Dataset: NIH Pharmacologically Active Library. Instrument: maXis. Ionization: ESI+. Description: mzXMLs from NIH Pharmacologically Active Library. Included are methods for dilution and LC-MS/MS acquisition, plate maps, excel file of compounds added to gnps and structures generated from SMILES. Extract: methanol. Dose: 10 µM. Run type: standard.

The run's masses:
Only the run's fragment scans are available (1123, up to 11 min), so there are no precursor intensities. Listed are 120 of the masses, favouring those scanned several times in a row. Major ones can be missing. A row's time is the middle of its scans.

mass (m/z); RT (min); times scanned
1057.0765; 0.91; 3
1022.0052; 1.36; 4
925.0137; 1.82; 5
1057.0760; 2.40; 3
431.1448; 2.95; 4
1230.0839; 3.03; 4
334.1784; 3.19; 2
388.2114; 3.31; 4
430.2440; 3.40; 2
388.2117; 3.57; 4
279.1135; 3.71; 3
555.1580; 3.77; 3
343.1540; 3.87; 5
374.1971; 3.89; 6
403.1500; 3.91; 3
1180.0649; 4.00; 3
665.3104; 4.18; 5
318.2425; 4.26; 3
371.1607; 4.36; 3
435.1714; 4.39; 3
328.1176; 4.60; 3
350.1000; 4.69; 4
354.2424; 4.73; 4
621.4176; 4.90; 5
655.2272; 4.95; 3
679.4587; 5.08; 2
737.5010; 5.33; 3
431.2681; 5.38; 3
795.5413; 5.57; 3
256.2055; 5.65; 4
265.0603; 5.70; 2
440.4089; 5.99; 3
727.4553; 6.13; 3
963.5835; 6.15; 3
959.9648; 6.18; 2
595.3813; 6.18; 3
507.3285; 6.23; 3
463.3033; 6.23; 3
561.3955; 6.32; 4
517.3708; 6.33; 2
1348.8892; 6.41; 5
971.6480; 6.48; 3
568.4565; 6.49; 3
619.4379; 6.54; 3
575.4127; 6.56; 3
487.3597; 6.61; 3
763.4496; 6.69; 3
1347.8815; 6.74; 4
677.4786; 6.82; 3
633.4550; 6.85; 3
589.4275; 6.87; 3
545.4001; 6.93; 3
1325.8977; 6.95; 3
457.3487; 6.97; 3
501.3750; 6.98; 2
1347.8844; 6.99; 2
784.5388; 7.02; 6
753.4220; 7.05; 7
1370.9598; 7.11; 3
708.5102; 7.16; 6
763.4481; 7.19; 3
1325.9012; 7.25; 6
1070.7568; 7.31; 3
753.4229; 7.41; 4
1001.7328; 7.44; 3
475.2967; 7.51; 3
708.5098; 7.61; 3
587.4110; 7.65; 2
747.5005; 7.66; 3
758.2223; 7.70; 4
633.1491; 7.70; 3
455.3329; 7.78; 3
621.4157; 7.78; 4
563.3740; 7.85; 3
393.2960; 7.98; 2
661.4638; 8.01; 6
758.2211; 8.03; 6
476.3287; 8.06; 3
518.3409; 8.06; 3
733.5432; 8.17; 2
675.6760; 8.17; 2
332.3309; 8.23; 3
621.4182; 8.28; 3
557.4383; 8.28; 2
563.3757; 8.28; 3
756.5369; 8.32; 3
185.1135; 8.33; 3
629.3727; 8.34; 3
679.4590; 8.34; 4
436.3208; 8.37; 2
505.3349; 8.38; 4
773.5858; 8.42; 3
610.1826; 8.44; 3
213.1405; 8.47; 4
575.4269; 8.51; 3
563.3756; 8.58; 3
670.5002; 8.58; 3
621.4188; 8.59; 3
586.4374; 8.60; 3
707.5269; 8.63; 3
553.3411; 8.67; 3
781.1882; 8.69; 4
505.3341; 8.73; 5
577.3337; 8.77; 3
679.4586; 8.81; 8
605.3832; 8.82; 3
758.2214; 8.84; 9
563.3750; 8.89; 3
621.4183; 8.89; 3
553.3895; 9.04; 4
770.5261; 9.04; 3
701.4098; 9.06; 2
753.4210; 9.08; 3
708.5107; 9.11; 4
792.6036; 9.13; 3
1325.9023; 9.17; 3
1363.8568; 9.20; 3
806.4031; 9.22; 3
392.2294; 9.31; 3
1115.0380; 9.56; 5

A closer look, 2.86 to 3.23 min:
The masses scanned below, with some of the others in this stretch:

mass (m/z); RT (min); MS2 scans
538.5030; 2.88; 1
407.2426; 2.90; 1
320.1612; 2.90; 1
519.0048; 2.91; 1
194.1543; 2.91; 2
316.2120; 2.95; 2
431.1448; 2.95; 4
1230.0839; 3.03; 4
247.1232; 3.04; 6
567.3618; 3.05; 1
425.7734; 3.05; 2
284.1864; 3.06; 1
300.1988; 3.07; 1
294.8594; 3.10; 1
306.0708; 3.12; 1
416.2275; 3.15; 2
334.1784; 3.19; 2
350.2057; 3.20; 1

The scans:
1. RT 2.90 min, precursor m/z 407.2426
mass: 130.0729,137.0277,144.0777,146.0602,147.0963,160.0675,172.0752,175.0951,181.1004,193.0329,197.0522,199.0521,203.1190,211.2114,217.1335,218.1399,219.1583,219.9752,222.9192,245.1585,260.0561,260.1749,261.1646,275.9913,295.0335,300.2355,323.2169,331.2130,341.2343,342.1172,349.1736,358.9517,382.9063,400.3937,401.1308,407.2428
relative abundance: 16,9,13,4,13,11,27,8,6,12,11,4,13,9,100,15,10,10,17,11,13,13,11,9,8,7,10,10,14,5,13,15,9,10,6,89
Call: Likely O=c1cccc2n1CC1CC2CN(CCN2CC3CC(C2)c2cccc(=O)n2C3)C1 (C24H30N4O2, [M+H]+). (p = 0.71).
Peak assignments:
- 407.2428 C24H31N4O2+ (precursor)
- 341.2343 C20H29N4O+ (loss of C4H2O)
- 261.1646 C20H21+
- 260.1749 C15H22N3O+
- 219.1583 C12H19N4+
- 217.1335 C13H17N2O+
- 203.1190 C12H15N2O+
- 181.1004 C14H13+
- 172.0752 C11H10NO+
- 144.0777 C5H10N3O2+
Possible structures for C24H30N4O2 [M+H]+ (probability):
- O=c1cccc2n1CC1CC2CN(CCN2CC3CC(C2)c2cccc(=O)n2C3)C1: 71%
- other: 29%

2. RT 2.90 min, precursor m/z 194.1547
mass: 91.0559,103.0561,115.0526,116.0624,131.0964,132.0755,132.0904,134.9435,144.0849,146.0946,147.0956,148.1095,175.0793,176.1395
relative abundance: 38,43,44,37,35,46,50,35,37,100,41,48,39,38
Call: C12H20NO+; most likely C12H19NO as [M+H]+. No structure assigned. Much of the strong signal is not assigned to this ion.

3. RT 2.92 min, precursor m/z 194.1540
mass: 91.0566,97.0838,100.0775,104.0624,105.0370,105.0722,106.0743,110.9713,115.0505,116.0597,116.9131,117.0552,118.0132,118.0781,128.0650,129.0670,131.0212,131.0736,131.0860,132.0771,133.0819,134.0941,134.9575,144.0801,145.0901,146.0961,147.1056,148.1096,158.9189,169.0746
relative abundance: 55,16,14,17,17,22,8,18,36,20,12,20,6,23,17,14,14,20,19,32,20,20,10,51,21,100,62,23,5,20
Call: C12H20NO+; most likely C12H19NO as [M+H]+. No structure assigned. Much of the strong signal is not assigned to this ion.

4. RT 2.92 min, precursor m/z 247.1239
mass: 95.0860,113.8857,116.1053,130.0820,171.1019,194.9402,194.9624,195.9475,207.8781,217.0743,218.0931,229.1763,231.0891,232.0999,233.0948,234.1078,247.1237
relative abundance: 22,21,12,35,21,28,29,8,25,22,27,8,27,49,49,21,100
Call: The ion is C17H15N2+. A better scan would help confirm this. Much of the strong signal is not assigned to this ion.

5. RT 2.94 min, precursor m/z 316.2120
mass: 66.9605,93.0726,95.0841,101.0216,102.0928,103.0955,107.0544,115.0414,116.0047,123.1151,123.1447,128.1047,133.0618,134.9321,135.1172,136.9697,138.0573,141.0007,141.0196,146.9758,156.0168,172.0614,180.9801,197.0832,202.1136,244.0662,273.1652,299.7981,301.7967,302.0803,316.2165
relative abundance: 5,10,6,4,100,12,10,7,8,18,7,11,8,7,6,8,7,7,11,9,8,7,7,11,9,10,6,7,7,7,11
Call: Tentative composition C16H30NO5+. A better scan would help confirm this. (p = 0.78).
Peak assignments:
- 172.0614 C7H10NO4+
- 141.0196 C6H5O4+
- 135.1172 C10H15+
- 123.1151 C9H15+
- 102.0928 C5H12NO+
- 101.0216 C4H5O3+
- 95.0841 C7H11+
Possible structures (probability):
- COC(=O)CCC(=O)OCCN1C(C)(C)CC(O)CC1(C)C as [M+H]+: 10%
- CCC=CC[N+](C)(CCOC)CCOC(=O)CCC(=O)OC as [M]+: 5%
- COC(=O)CCC(=O)OCCN1C(C)(C)CCC(O)C1(C)C as [M+H]+: 3%
- other: 82%

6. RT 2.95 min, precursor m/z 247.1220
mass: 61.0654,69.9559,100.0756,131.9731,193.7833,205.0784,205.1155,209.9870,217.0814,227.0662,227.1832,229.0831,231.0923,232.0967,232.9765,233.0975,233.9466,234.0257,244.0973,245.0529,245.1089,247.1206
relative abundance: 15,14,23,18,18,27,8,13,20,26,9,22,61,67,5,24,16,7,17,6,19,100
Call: The ion is C17H15N2+.

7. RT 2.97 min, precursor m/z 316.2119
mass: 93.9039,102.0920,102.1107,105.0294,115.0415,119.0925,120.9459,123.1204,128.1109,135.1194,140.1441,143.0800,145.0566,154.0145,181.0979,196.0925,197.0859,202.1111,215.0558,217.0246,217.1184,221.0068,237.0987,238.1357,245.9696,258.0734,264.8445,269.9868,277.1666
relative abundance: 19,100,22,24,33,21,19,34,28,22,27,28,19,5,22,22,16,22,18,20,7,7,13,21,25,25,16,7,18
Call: Tentative composition C16H30NO5+. A better scan would help confirm this. Much of the strong signal is not assigned to this ion.

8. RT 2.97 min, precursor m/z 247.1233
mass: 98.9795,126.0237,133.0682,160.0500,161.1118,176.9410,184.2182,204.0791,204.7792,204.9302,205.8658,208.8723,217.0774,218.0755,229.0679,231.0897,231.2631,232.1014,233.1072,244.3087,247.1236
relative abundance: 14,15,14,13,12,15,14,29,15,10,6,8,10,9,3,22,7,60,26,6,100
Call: C17H15N2+; most likely C17H14N2 as [M+H]+. No structure assigned.

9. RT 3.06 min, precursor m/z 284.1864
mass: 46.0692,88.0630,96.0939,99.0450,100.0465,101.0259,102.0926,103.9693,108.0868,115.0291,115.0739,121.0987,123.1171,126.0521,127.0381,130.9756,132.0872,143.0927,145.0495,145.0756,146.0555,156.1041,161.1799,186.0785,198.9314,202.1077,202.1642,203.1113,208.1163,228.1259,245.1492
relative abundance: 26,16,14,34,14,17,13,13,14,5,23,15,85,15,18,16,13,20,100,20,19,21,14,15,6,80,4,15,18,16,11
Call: Tentative composition C15H26NO4+. (p = 0.57).
Peak assignments:
- 202.1077 C9H16NO4+ (loss of C6H10)
- 145.0495 C6H9O4+
- 127.0381 C6H7O3+
- 123.1171 C9H15+
- 115.0739 C6H11O2+
- 102.0926 C5H12NO+
- 99.0450 C5H7O2+

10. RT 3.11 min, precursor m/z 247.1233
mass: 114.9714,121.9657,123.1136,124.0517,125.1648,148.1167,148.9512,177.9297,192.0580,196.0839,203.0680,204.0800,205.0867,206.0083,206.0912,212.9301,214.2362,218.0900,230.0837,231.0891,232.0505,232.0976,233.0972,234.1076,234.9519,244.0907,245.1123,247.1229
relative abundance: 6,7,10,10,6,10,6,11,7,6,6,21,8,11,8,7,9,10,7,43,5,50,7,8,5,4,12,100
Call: C17H15N2+; most likely C17H14N2 as [M+H]+. No structure assigned.

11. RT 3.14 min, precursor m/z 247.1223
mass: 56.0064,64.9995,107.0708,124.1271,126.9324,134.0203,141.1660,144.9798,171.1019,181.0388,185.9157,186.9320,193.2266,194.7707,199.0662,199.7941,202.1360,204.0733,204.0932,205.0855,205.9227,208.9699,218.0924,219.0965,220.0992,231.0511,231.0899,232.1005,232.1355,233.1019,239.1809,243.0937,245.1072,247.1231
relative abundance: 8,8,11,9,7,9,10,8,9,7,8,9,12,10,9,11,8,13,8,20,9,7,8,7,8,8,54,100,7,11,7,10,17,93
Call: The ion is C17H15N2+. (p = 0.96).
Peak assignments:
- 247.1231 C17H15N2+ (precursor)
- 231.0899 C16H11N2+ (loss of CH4)
Possible structures for C17H14N2 [M+H]+ (probability):
- Olivacine, Cc1nccc2c(C)c3[nH]c4ccccc4c3cc12: 10%
- Ellipticine, Cc1c2ccncc2c(C)c2c1[nH]c1ccccc12: 8%
- other: 82%

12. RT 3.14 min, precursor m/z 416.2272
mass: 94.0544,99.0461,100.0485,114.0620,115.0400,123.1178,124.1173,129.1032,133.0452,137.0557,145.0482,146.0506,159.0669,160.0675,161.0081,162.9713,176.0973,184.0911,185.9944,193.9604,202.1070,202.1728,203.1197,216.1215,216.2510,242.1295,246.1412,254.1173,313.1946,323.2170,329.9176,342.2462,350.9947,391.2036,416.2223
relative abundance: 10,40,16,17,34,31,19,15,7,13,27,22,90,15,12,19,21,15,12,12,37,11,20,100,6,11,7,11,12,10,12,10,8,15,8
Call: C20H34NO8+; most likely C20H33NO8 as [M+H]+. No structure assigned. A better scan would help confirm this. (p = 0.89).
Peak assignments:
- 416.2223 C20H34NO8+ (precursor)
- 323.2170 C19H31O4+ (loss of CH3NO4)
- 216.1215 C10H18NO4+
- 202.1070 C9H16NO4+
- 161.0081 C5H5O6+
- 145.0482 C6H9O4+
- 123.1178 C9H15+
- 115.0400 C5H7O3+
Possible structures for C20H33NO8 [M+H]+ (probability):
- COC(=O)CCC(=O)OCCN1C(C)(C)CC(OC(=O)CCC(=O)O)CC1(C)C (in silico): 14%
- other: 86%

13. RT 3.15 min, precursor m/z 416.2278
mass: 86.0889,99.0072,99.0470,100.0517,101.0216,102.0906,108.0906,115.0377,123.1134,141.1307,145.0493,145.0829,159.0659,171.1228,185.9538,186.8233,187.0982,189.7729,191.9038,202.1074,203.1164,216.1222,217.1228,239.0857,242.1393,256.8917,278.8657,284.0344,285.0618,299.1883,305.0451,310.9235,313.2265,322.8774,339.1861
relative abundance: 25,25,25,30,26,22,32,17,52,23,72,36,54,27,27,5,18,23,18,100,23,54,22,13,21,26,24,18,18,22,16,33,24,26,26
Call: C20H34NO8+; most likely C20H33NO8 as [M+H]+. No structure assigned. A better scan would help confirm this. (p = 0.90).
Peak assignments:
- 242.1393 C12H20NO4+
- 216.1222 C10H18NO4+
- 202.1074 C9H16NO4+
- 159.0659 C7H11O4+
- 145.0493 C6H9O4+
- 115.0377 C5H7O3+
- 102.0906 C5H12NO+
- 101.0216 C4H5O3+
- 99.0072 C4H3O3+
Possible structures for C20H33NO8 [M+H]+ (probability):
- COC(=O)CCC(=O)OCCN1C(C)(C)CC(OC(=O)CCC(=O)O)CC1(C)C (in silico): 14%
- other: 86%

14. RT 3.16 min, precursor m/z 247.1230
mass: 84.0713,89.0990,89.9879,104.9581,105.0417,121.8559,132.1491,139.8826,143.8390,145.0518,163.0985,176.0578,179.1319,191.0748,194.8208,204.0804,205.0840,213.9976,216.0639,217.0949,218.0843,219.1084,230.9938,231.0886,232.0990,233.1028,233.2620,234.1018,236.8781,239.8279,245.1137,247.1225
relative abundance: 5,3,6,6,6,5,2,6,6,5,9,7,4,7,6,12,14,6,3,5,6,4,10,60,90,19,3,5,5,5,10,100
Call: The ion is C17H15N2+. A better scan would help confirm this. (p = 0.94).
Peak assignments:
- 247.1225 C17H15N2+ (precursor)
- 231.0886 C16H11N2+ (loss of CH4)
- 204.0804 C15H10N+ (loss of C2H5N)
Possible structures for C17H14N2 [M+H]+ (probability):
- Olivacine, Cc1nccc2c(C)c3[nH]c4ccccc4c3cc12: 8%
- Ellipticine, Cc1c2ccncc2c(C)c2c1[nH]c1ccccc12: 6%
- other: 86%

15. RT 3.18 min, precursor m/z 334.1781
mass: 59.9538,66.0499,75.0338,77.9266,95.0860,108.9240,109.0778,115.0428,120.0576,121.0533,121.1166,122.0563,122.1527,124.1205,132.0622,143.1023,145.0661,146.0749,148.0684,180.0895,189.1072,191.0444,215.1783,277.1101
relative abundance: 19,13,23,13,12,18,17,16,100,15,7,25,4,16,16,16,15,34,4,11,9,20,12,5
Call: Tentatively Adiphenine, CCN(CC)CCOC(=O)C(c1ccccc1)c1ccccc1 (C20H25NO2, [M+Na]+). Another ion of the same compound would help confirm this. (p = 0.51).
Peak assignments:
- 191.0444 C12H8NaO+
- 145.0661 C10H9O+
- 122.0563 C5H9NNaO+
- 95.0860 C7H11+

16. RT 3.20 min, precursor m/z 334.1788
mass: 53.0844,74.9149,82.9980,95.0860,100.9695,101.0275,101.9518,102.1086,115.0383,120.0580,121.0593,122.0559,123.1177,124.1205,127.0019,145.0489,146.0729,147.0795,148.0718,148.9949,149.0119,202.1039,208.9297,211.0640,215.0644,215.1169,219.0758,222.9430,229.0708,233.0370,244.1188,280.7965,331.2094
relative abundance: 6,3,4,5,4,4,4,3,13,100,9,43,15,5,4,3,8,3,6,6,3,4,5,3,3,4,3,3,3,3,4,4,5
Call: C20H25NNaO2+; most likely C20H25NO2 as [M+Na]+. No structure assigned. Another ion of the same compound would help confirm this. (p = 0.83).
Peak assignments:
- 148.0718 C7H11NNaO+
- 123.1177 C9H15+
- 122.0559 C5H9NNaO+
- 95.0860 C7H11+

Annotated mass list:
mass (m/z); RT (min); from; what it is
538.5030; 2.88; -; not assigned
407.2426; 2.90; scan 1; likely O=c1cccc2n1CC1CC2CN(CCN2CC3CC(C2)c2cccc(=O)n2C3)C1, C24H30N4O2 [M+H]+
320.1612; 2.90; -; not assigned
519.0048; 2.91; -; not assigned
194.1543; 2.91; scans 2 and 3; probably C12H19NO [M+H]+ (the spectrum may be mixed)
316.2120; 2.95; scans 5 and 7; tentatively C16H30NO5+
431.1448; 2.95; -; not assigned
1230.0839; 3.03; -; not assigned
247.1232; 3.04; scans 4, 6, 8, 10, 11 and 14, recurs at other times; probably C17H14N2 [M+H]+ (perhaps background, or a peak's tail)
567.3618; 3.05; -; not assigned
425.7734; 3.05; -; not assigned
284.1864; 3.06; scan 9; tentatively C15H26NO4+
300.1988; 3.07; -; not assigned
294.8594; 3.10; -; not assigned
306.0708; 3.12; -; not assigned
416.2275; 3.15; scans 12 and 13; probably C20H33NO8 [M+H]+
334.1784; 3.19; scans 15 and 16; tentatively Adiphenine, C20H25NO2 [M+Na]+
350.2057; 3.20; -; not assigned